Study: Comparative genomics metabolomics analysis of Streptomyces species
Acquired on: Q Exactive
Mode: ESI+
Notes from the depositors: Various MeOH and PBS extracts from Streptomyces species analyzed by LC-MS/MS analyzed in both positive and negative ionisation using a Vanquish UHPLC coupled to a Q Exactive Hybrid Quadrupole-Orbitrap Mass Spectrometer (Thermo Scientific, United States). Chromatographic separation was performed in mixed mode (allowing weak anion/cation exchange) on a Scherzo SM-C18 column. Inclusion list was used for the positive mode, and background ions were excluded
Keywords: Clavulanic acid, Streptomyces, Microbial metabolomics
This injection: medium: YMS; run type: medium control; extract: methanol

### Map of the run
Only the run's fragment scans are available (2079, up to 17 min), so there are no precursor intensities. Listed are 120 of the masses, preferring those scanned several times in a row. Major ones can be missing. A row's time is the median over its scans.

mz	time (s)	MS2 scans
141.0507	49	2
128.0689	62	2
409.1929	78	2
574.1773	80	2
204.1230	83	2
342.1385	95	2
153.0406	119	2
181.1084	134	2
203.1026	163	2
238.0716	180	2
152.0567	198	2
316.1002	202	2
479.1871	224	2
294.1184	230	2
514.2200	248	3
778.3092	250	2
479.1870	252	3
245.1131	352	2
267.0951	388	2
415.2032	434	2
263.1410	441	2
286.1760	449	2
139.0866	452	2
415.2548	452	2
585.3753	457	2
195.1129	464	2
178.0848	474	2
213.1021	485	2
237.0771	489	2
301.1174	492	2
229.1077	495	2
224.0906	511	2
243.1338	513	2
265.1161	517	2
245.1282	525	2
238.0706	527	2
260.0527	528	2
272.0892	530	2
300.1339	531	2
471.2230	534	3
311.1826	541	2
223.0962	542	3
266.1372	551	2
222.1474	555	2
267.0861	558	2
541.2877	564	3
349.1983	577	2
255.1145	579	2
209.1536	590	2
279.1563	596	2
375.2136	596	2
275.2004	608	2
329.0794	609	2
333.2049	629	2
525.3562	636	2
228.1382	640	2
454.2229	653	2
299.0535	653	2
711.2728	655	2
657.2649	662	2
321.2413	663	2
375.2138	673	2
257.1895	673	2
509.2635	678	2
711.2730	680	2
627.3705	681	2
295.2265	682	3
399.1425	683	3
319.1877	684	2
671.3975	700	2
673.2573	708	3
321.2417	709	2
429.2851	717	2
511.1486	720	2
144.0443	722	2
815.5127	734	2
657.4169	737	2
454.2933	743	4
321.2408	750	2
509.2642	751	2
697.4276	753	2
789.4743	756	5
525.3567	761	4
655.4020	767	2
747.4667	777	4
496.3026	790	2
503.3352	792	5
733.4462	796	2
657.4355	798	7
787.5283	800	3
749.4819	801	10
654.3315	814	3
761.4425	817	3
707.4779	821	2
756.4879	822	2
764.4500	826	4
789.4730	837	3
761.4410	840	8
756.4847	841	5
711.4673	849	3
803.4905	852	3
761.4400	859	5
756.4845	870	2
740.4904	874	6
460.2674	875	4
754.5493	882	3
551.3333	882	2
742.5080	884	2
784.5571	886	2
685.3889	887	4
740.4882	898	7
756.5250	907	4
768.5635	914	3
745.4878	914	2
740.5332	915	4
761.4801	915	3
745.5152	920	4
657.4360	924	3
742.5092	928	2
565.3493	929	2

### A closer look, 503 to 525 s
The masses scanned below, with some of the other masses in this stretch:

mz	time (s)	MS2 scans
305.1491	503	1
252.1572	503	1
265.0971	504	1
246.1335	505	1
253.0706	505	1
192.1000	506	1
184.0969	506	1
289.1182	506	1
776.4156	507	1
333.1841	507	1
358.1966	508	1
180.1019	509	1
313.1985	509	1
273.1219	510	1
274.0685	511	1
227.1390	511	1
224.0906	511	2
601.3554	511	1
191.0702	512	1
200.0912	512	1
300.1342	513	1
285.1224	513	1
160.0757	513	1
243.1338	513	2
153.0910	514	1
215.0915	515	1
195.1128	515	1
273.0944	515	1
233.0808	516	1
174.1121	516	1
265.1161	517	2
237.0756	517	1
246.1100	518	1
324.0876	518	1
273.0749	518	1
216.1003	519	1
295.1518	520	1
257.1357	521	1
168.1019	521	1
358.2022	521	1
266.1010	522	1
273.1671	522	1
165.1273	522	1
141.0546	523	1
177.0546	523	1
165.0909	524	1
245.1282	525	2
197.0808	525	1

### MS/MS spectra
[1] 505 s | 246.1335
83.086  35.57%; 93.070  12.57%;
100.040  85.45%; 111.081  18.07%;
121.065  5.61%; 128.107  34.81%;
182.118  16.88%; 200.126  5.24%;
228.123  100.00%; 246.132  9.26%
C11H20NO5+; most likely C11H19NO5 as [M+H]+. No structure assigned. Estimated probability 0.98. Class: Fatty Acyls.
Structure candidates for C11H19NO5 [M+H]+, most likely first: O=C(O)CCCCCCNC(=O)CCC(=O)O (in silico) (0.14); 6-(3-carboxypropanoylamino)-2-methylhexanoic acid, CC(CCCCNC(=O)CCC(=O)O)C(=O)O (0.05); none of these (0.81)
Fragment ions: 83.086 C6H11+ (C5H9NO5 lost); 93.070 C7H9+ (C4H11NO5 lost); 100.040 C4H6NO2+ (C7H14O3 lost); 111.081 C7H11O+ (C4H9NO4 lost); 121.065 C8H9O+; 128.107 C7H14NO+ (C4H6O4 lost); 182.118 C10H16NO2+ (CH2O2 + H2O lost); 228.123 C11H18NO4+ (H2O lost); 246.132 C11H20NO5+ precursor

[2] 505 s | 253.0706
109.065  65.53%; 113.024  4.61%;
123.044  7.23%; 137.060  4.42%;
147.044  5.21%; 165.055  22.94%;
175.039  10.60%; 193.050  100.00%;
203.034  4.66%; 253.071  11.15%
C12H13O6+; most likely C12H12O6 as [M+H]+. No structure assigned. Estimated probability 0.86.
Fragment ions: 109.065 C7H9O+ (C5H4O5 lost); 113.024 C5H5O3+ (C7H8O3 lost); 123.044 C7H7O2+ (C5H6O4 lost); 137.060 C8H9O2+ (C4H4O4 lost); 147.044 C9H7O2+ (C3H6O4 lost); 165.055 C9H9O3+ (C3H4O3 lost); 175.039 C10H7O3+ (C2H6O3 lost); 193.050 C10H9O4+ (C2H4O2 lost); 203.034 C11H7O4+; 253.071 C12H13O6+ precursor

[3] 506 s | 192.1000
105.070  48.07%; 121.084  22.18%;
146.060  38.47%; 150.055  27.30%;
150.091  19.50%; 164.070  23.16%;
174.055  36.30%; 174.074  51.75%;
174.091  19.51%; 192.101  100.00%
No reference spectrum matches. No formula scored well. Neutral losses: H2O to 174.091, C2H4 to 164.070. By mass alone: 150.091 C9H12NO+, 150.055 C8H8NO2+.

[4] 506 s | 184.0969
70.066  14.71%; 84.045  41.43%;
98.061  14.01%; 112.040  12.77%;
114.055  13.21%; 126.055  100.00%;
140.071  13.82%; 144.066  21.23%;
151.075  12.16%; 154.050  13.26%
Composition C9H14NO3+; not identified further. Another ion of the same compound would help confirm this. Estimated probability 0.96.
Fragment ions: 70.066 C4H8N+ (C5H6O3 lost); 84.045 C4H6NO+ (C5H8O2 lost); 98.061 C5H8NO+ (C4H6O2 lost); 112.040 C5H6NO2+ (C4H8O lost); 114.055 C5H8NO2+ (C4H6O lost); 126.055 C6H8NO2+ (C3H6O lost); 140.071 C7H10NO2+ (C2H4O lost); 144.066 C6H10NO3+ (C3H4 lost); 154.050 C7H8NO3+ (C2H6 lost)

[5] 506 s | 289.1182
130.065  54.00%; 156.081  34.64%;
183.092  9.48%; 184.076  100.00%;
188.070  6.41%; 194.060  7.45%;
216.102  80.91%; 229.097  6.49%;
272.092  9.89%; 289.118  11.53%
C15H17N2O4+ fits the precursor's mass; [M+H]+ of C15H16N2O4. Structure not assigned.
Fragment ions: 130.065 C9H8N+ (C6H9NO4 lost); 156.081 C11H10N+ (C4H7NO4 lost); 183.092 C12H11N2+ (C3H6O4 lost); 184.076 C12H10NO+ (C3H7NO3 lost); 188.070 C11H10NO2+ (C4H7NO2 lost); 194.060 C13H8NO+; 216.102 C13H14NO2+ (C2H3NO2 lost); 229.097 C13H13N2O2+ (C2H4O2 lost); 272.092 C15H14NO4+ (NH3 lost); 289.118 C15H17N2O4+ precursor

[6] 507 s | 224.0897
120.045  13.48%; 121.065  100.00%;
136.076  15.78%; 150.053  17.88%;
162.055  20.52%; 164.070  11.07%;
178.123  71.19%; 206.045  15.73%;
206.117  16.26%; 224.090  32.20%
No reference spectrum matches. No formula scored well.

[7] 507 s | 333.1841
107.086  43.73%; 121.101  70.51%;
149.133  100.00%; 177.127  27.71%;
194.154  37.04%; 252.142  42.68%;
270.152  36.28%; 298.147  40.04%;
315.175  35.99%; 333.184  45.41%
C15H29N2O4S+; most likely C15H28N2O4S as [M+H]+. No structure assigned. Estimated probability 0.96. Class: Carboxylic acids and derivatives.
Fragment ions: 107.086 C8H11+; 121.101 C9H13+; 149.133 C11H17+ (C4H12N2O4S lost); 177.127 C12H17O+; 194.154 C12H20NO+ (C3H9NO3S lost); 252.142 C14H22NOS+; 270.152 C14H24NO2S+ (CH5NO2 lost); 298.147 C15H24NO3S+ (H2O + NH3 lost); 315.175 C15H27N2O3S+ (H2O lost); 333.184 C15H29N2O4S+ precursor

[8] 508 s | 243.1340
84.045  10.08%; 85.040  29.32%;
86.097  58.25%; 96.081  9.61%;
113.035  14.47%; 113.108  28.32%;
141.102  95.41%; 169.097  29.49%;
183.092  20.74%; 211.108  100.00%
C11H19N2O4+; most likely C11H18N2O4 as [M+H]+. No structure assigned. Estimated probability 0.98. Class: Carboxylic acids and derivatives.
Fragment ions: 84.045 C4H6NO+ (C7H13NO3 lost); 85.040 C3H5N2O+ (C8H14O3 lost); 86.097 C5H12N+ (C6H7NO4 lost); 96.081 C6H10N+ (C5H9NO4 lost); 113.035 C4H5N2O2+ (C7H14O2 lost); 113.108 C6H13N2+ (C5H6O4 lost); 141.102 C7H13N2O+ (C4H6O3 lost); 169.097 C8H13N2O2+ (C3H6O2 lost); 211.108 C10H15N2O3+ (CH4O lost)

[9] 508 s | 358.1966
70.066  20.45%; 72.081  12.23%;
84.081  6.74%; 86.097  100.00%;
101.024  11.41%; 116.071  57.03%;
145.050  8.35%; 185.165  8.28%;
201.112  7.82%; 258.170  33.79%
C16H28N3O6+; most likely C16H27N3O6 as [M+H]+. No structure assigned. Estimated probability 0.87.
Fragment ions: 70.066 C4H8N+; 72.081 C4H10N+; 84.081 C5H10N+; 86.097 C5H12N+; 101.024 C4H5O3+; 116.071 C5H10NO2+; 145.050 C6H9O4+; 185.165 C10H21N2O+ (C6H7NO5 lost); 201.112 C10H17O4+ (C6H11N3O2 lost); 258.170 C13H24NO4+ (C3H4N2O2 lost)

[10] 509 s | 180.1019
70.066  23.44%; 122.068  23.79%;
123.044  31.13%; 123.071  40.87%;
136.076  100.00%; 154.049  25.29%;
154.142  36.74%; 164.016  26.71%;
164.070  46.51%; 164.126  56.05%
Composition C10H14NO2+; not identified further. Estimated probability 0.98.
Fragment ions: 70.066 C4H8N+ (C6H6O2 lost); 123.044 C7H7O2+ (C3H7N lost); 136.076 C8H10NO+ (C2H4O lost); 164.070 C9H10NO2+ (CH4 lost)

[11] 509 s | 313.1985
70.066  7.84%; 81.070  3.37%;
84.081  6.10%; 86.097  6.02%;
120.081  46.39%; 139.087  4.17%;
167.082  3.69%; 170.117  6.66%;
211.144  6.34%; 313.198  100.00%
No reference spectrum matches. No formula scored well. By mass alone: 139.087 C7H11N2O+, 120.081 C8H10N+, 86.097 C5H12N+, 84.081 C5H10N+, 81.070 C6H9+. Commonly read as 120.081 (phenylalanine immonium), though other structures fit.

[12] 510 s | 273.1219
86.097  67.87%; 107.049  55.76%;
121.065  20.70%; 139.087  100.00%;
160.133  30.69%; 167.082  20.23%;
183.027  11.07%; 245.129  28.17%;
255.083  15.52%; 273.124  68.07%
C15H17N2O3+; most likely C15H16N2O3 as [M+H]+. No structure assigned. Estimated probability 0.84.
Structure candidates for C15H16N2O3 [M+H]+, most likely first: O=C1NC(Cc2ccc(O)cc2)C(=O)N2CCCC=C12 (in silico) (0.08); CN1C(=O)C2CCCN2C(=O)C1=Cc1ccc(O)cc1 (0.04); none of these (0.88)
Fragment ions: 86.097 C5H12N+ (C10H5NO3 lost); 107.049 C7H7O+ (C8H10N2O2 lost); 121.065 C8H9O+ (C7H8N2O2 lost); 139.087 C7H11N2O+ (C8H6O2 lost); 167.082 C8H11N2O2+ (C7H6O lost); 245.129 C14H17N2O2+ (CO lost); 273.124 C15H17N2O3+ precursor

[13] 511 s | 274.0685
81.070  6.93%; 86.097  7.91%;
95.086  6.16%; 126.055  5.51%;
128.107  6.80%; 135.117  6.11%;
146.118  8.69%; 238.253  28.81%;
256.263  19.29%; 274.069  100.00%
Ion formula probably C12H13NNaO5+. Another ion of the same compound would help confirm this.

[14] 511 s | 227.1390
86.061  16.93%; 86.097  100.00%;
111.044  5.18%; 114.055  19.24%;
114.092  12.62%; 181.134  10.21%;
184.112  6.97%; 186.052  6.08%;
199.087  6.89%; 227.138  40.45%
C11H19N2O3+; most likely C11H18N2O3 as [M+H]+. No structure assigned. Estimated probability 0.95. Class: Carboxylic acids and derivatives.
Structure candidates for C11H18N2O3 [M+H]+, most likely first: CC(C)CC1NC(=O)C2C(O)CCN2C1=O (0.07); cyclo(L-Leu-L-4-Hyp), CC(C)CC1NC(=O)C2CC(O)CN2C1=O (0.06); CC(C)CC1N=C(O)C2CCC(O)N2C1=O (0.04); none of these (0.83)
Fragment ions: 86.061 C4H8NO+ (C7H11NO2 lost); 86.097 C5H12N+ (C6H7NO3 lost); 111.044 C6H7O2+ (C5H12N2O lost); 114.055 C5H8NO2+ (C6H11NO lost); 114.092 C6H12NO+ (C5H7NO2 lost); 181.134 C10H17N2O+ (CH2O2 lost); 227.138 C11H19N2O3+ precursor

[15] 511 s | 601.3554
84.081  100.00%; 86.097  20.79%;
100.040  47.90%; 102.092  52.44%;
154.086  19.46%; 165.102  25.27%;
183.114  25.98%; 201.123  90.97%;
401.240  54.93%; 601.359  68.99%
Level 2: deferrioxamine E | C27H48N6O9 | [M+H]+ | N1(O)CCCCCNC(=O)CCC(=O)N(O)CCCCCNC(=O)CCC(=O)N(O)CCCCCNC(=O)CCC1=O. Belongs to Phenylpropanoids and polyketides / Macrolactams.
Fragment ions: 84.081 C5H10N+; 86.097 C5H12N+; 100.040 C4H6NO2+; 102.092 C5H12NO+; 154.086 C8H12NO2+; 165.102 C9H13N2O+; 183.114 C9H15N2O2+; 201.123 C9H17N2O3+; 401.240 C18H33N4O6+; 601.359 C27H49N6O9+ precursor

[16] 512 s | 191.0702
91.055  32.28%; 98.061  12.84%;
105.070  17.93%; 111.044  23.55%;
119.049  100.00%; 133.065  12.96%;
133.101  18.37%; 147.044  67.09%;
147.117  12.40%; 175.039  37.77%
Composition C11H11O3+; not identified further. Estimated probability 1.00.
Fragment ions: 91.055 C7H7+ (C4H4O3 lost); 105.070 C8H9+ (C3H2O3 lost); 111.044 C6H7O2+ (C5H4O lost); 119.049 C8H7O+ (C3H4O2 lost); 133.065 C9H9O+ (C2H2O2 lost); 147.044 C9H7O2+ (C2H4O lost); 175.039 C10H7O3+ (CH4 lost)

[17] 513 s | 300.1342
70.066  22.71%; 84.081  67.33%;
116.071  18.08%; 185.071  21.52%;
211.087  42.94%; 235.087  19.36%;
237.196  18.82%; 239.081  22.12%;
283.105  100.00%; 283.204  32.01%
Ion formula probably C16H18N3O3+. This spectrum alone may not be enough to confirm it. Estimated probability 0.74.
Structure candidates for C16H17N3O3 [M+H]+, most likely first: O=C1C2CC3(O)c4ccccc4NC3N2C(=O)C2CCCN12 (0.22); none of these (0.78)
Fragment ions: 70.066 C4H8N+; 84.081 C5H10N+; 116.071 C5H10NO2+ (C11H8N2O lost); 185.071 C11H9N2O+ (C5H9NO2 lost); 211.087 C13H11N2O+ (C3H7NO2 lost); 235.087 C15H11N2O+; 239.081 C14H11N2O2+ (C2H7NO lost)

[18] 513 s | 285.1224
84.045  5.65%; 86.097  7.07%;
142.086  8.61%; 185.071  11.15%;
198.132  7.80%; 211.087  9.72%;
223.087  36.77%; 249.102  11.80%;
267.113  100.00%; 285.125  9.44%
C16H17N2O3+; most likely C16H16N2O3 as [M+H]+. No structure assigned. Estimated probability 0.71.
Fragment ions: 84.045 C4H6NO+; 142.086 C7H12NO2+ (C9H5NO lost); 185.071 C11H9N2O+ (C5H8O2 lost); 211.087 C13H11N2O+ (C3H6O2 lost); 223.087 C14H11N2O+ (C2H6O2 lost); 249.102 C16H13N2O+ (2 H2O lost); 267.113 C16H15N2O2+ (H2O lost); 285.125 C16H17N2O3+ precursor

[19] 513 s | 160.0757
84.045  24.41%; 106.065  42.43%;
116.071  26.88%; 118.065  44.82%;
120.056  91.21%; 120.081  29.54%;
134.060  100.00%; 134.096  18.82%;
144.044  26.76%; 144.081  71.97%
Ion formula probably C10H10NO+. Estimated probability 0.86.
Fragment ions: 84.045 C4H6NO+ (C6H4 lost); 106.065 C7H8N+ (C3H2O lost); 118.065 C8H8N+ (C2H2O lost); 134.060 C8H8NO+ (C2H2 lost); 144.044 C9H6NO+ (CH4 lost)

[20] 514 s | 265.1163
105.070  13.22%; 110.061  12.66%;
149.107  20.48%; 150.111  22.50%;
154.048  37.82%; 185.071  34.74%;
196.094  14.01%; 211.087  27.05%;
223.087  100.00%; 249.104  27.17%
Elutes with scan 8, and together they fit one molecule, C11H18N2O4, as [M+H]+ there and [M+Na]+ here. From this scan alone: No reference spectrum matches. No formula scored well. By mass alone: 149.107 C9H13N2+, 110.061 C6H8NO+, 105.070 C8H9+.

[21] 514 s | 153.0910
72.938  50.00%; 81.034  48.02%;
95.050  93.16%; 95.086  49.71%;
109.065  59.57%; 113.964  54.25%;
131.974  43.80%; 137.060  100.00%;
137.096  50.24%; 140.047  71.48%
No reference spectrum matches. No formula scored well. By mass alone: 137.096 C9H13O+, 109.065 C7H9O+, 95.086 C7H11+, 95.050 C6H7O+, 81.034 C5H5O+.

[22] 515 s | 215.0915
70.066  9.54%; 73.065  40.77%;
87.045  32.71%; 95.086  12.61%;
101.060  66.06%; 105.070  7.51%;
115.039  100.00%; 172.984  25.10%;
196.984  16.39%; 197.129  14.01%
Composition C10H15O5+; not identified further. Estimated probability 0.99.
Fragment ions: 73.065 C4H9O+ (C6H6O4 lost); 87.045 C4H7O2+ (C6H8O3 lost); 95.086 C7H11+ (C3H4O5 lost); 101.060 C5H9O2+ (C5H6O3 lost); 105.070 C8H9+ (C2H6O5 lost); 115.039 C5H7O3+ (C5H8O2 lost)

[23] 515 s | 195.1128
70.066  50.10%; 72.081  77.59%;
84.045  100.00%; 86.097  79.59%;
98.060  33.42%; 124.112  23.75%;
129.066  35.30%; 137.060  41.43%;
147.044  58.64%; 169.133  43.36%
Ion formula probably C10H15N2O2+. Estimated probability 0.78.
Fragment ions: 70.066 C4H8N+ (C6H7NO2 lost); 72.081 C4H10N+ (C6H5NO2 lost); 84.045 C4H6NO+ (C6H9NO lost); 86.097 C5H12N+ (C5H3NO2 lost); 98.060 C5H8NO+ (C5H7NO lost); 124.112 C8H14N+ (C2HNO2 lost); 129.066 C5H9N2O2+ (C5H6 lost); 137.060 C8H9O2+ (C2H6N2 lost)

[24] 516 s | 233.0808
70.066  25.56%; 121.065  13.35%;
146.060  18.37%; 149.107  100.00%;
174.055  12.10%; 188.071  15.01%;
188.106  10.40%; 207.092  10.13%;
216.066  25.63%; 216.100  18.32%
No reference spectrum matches. No formula scored well. By mass alone: 121.065 C8H9O+.

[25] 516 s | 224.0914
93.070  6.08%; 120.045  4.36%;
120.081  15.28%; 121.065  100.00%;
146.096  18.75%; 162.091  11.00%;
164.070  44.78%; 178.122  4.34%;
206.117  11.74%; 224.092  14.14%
Composition C11H14NO4+; not identified further. Estimated probability 1.00.
Fragment ions: 93.070 C7H9+ (C4H5NO4 lost); 120.045 C7H6NO+ (C4H8O3 lost); 120.081 C8H10N+ (C3H4O4 lost); 121.065 C8H9O+ (C3H5NO3 lost); 146.096 C10H12N+ (CH2O4 lost); 162.091 C10H12NO+ (CH2O3 lost); 164.070 C9H10NO2+ (C2H4O2 lost); 224.092 C11H14NO4+ precursor

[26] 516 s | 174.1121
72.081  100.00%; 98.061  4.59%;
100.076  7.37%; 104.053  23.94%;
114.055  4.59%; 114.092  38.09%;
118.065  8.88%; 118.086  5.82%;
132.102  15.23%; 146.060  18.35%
C8H16NO3+; most likely C8H15NO3 as [M+H]+. No structure assigned. Estimated probability 0.97. Class: Carboxylic acids and derivatives.
Fragment ions: 72.081 C4H10N+ (C4H6O3 lost); 98.061 C5H8NO+ (C3H8O2 lost); 100.076 C5H10NO+ (C3H6O2 lost); 114.055 C5H8NO2+ (C3H8O lost); 114.092 C6H12NO+ (C2H4O2 lost); 118.086 C5H12NO2+ (C3H4O lost); 132.102 C6H14NO2+ (C2H2O lost)

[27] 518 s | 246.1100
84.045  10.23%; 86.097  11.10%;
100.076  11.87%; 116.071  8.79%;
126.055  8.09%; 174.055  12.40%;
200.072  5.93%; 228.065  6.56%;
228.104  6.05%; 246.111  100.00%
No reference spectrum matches. No formula scored well. By mass alone: 126.055 C6H8NO2+, 116.071 C5H10NO2+, 100.076 C5H10NO+, 86.097 C5H12N+, 84.045 C4H6NO+. Commonly read as 86.097 (leucine or isoleucine immonium), 84.045 (glutamate or glutamine fragment), though other structures fit.

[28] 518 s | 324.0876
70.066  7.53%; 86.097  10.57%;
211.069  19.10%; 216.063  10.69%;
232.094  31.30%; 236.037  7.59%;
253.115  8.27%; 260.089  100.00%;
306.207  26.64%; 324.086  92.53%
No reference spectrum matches. No formula scored well. By mass alone: 86.097 C5H12N+.

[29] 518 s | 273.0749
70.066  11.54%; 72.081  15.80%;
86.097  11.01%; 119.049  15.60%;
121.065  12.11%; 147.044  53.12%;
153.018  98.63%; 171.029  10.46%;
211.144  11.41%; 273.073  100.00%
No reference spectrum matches. No formula scored well. By mass alone: 171.029 C7H7O5+, 121.065 C8H9O+, 86.097 C5H12N+.

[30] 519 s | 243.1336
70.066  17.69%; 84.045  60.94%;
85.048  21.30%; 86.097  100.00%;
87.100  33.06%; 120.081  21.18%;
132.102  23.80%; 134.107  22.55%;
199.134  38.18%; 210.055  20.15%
C11H19N2O4+; most likely C11H18N2O4 as [M+H]+. No structure assigned. Estimated probability 0.83. Class: Carboxylic acids and derivatives.
Fragment ions: 70.066 C4H8N+ (C7H11NO4 lost); 84.045 C4H6NO+ (C7H13NO3 lost); 86.097 C5H12N+ (C6H7NO4 lost); 120.081 C8H10N+ (C3H9NO4 lost); 132.102 C6H14NO2+ (C5H5NO2 lost)

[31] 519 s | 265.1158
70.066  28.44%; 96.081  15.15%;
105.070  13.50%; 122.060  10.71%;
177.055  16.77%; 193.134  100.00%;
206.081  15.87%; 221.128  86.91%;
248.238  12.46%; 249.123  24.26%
Comes out with scan 8, and together they fit one molecule, C11H18N2O4, as [M+H]+ there and [M+Na]+ here. The ion is then C11H18N2NaO4+.
Fragment ions: 70.066 C4H8N+ (C7H10NNaO4 lost); 96.081 C6H10N+ (C5H8NNaO4 lost); 105.070 C8H9+ (C3H9N2NaO4 lost); 122.060 C7H8NO+ (C4H10NNaO3 lost); 177.055 C10H9O3+; 206.081 C11H12NO3+

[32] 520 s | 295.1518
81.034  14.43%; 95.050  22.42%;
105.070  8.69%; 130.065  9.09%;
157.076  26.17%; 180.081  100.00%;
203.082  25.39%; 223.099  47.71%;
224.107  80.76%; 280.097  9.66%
Ion formula probably C14H24NaO5+. This scan alone may not settle the call. Some main peaks are unassigned, so the spectrum may be mixed.

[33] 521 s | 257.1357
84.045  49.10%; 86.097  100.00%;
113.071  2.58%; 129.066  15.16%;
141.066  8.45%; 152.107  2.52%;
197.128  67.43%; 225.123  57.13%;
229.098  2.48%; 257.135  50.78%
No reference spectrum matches. No formula scored well.

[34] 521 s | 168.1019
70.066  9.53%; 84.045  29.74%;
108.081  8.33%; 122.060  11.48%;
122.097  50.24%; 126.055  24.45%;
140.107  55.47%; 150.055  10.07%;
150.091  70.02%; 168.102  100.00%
Composition C9H14NO2+; not identified further. Estimated probability 0.98.
Fragment ions: 70.066 C4H8N+ (C5H6O2 lost); 84.045 C4H6NO+ (C5H8O lost); 108.081 C7H10N+ (C2H4O2 lost); 122.060 C7H8NO+ (C2H6O lost); 122.097 C8H12N+ (CH2O2 lost); 126.055 C6H8NO2+ (C3H6 lost); 140.107 C8H14NO+ (CO lost); 150.091 C9H12NO+ (H2O lost); 168.102 C9H14NO2+ precursor

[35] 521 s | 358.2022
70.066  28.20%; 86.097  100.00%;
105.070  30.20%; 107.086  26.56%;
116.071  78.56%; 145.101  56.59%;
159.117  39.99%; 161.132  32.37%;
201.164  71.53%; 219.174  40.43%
Ion formula probably C21H28NO4+. Estimated probability 0.72.
Fragment ions: 70.066 C4H8N+; 86.097 C5H12N+; 105.070 C8H9+; 107.086 C8H11+; 116.071 C5H10NO2+; 145.101 C11H13+; 159.117 C12H15+ (C9H13NO4 lost); 161.132 C12H17+ (C9H11NO4 lost); 201.164 C15H21+ (C6H7NO4 lost); 219.174 C15H23O+ (C6H5NO3 lost)

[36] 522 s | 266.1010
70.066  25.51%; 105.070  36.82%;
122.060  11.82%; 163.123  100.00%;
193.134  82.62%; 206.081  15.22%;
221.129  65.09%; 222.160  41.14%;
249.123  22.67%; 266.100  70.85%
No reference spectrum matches. No formula scored well. Neutral losses: C2H4O2 to 206.081. By mass alone: 122.060 C7H8NO+, 105.070 C8H9+.

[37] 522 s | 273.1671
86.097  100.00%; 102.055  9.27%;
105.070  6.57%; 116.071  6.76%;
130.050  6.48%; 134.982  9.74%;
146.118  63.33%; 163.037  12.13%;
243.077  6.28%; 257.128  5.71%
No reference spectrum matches. No formula scored well. By mass alone: 105.070 C8H9+.

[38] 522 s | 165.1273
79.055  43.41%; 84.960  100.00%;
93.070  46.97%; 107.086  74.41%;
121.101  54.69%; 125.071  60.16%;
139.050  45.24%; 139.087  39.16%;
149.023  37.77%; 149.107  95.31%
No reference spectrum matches. No formula scored well. By mass alone: 149.107 C9H13N2+, 121.101 C9H13+, 107.086 C8H11+, 93.070 C7H9+, 79.055 C6H7+.

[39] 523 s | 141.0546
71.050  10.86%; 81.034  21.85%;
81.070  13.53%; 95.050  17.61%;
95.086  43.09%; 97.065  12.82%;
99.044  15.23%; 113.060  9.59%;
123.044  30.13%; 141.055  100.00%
C7H9O3+; most likely C7H8O3 as [M+H]+. No structure assigned. Estimated probability 0.95.
Fragment ions: 71.050 C4H7O+ (C3H2O2 lost); 81.034 C5H5O+ (C2H4O2 lost); 95.050 C6H7O+ (CH2O2 lost); 97.065 C6H9O+ (CO2 lost); 99.044 C5H7O2+ (C2H2O lost); 113.060 C6H9O2+ (CO lost); 123.044 C7H7O2+ (H2O lost); 141.055 C7H9O3+ precursor

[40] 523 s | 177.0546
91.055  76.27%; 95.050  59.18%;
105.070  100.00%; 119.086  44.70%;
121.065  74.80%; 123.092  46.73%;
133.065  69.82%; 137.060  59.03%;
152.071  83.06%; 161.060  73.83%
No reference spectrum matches. No formula scored well. Neutral losses: CO2 to 133.065, C3H2O3 to 91.055. By mass alone: 137.060 C8H9O2+, 121.065 C8H9O+, 105.070 C8H9+, 95.050 C6H7O+, 91.055 C7H7+. Commonly read as 91.055 (benzyl or tropylium), though other structures fit.

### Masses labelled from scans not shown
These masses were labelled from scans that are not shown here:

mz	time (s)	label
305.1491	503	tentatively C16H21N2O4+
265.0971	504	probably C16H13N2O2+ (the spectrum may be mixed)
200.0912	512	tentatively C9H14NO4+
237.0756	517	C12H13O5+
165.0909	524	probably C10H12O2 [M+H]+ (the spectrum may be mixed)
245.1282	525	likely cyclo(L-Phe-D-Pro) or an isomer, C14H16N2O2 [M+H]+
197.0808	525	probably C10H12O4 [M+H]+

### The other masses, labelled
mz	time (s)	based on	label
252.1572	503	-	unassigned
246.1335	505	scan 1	probably C11H19NO5 [M+H]+
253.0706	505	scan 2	probably C12H12O6 [M+H]+
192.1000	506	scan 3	unassigned
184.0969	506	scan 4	probably C9H14NO3+
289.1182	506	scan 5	probably C15H16N2O4 [M+H]+
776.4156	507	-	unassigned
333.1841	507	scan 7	probably C15H28N2O4S [M+H]+
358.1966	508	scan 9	probably C16H27N3O6 [M+H]+
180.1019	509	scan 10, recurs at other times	C10H14NO2+ (perhaps background, or a peak's tail)
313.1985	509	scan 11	unassigned
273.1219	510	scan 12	probably C15H16N2O3 [M+H]+
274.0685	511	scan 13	tentatively C12H13NNaO5+
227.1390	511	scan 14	probably C11H18N2O3 [M+H]+
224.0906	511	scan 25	C11H14NO4+
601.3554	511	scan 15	putatively deferrioxamine E, C27H48N6O9 [M+H]+
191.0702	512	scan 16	C11H11O3+
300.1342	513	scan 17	tentatively C16H18N3O3+
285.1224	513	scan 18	probably C16H16N2O3 [M+H]+
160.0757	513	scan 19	tentatively C10H10NO+
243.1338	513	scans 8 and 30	probably C11H18N2O4 [M+H]+
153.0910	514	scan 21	unassigned
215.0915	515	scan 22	C10H15O5+
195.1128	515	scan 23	tentatively C10H15N2O2+
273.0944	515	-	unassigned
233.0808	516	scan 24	unassigned
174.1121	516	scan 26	probably C8H15NO3 [M+H]+
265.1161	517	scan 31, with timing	probably [M+Na]+ of the molecule that gives 243.1338 (C11H18N2O4)
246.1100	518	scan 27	unassigned
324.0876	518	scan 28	unassigned
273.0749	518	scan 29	unassigned
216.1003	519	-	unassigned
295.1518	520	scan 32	tentatively C14H24NaO5+ (the spectrum may be mixed)
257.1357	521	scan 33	unassigned
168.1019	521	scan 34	C9H14NO2+
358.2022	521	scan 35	tentatively C21H28NO4+
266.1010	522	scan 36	unassigned
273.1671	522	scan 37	unassigned
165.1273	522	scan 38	unassigned
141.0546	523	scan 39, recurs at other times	probably C7H8O3 [M+H]+ (perhaps background, or a peak's tail)
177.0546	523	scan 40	unassigned

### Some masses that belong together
- At 513 s, 2 masses probably come from one molecule, C11H18N2O4: 243.1338 [M+H]+ and 265.1161 [M+Na]+.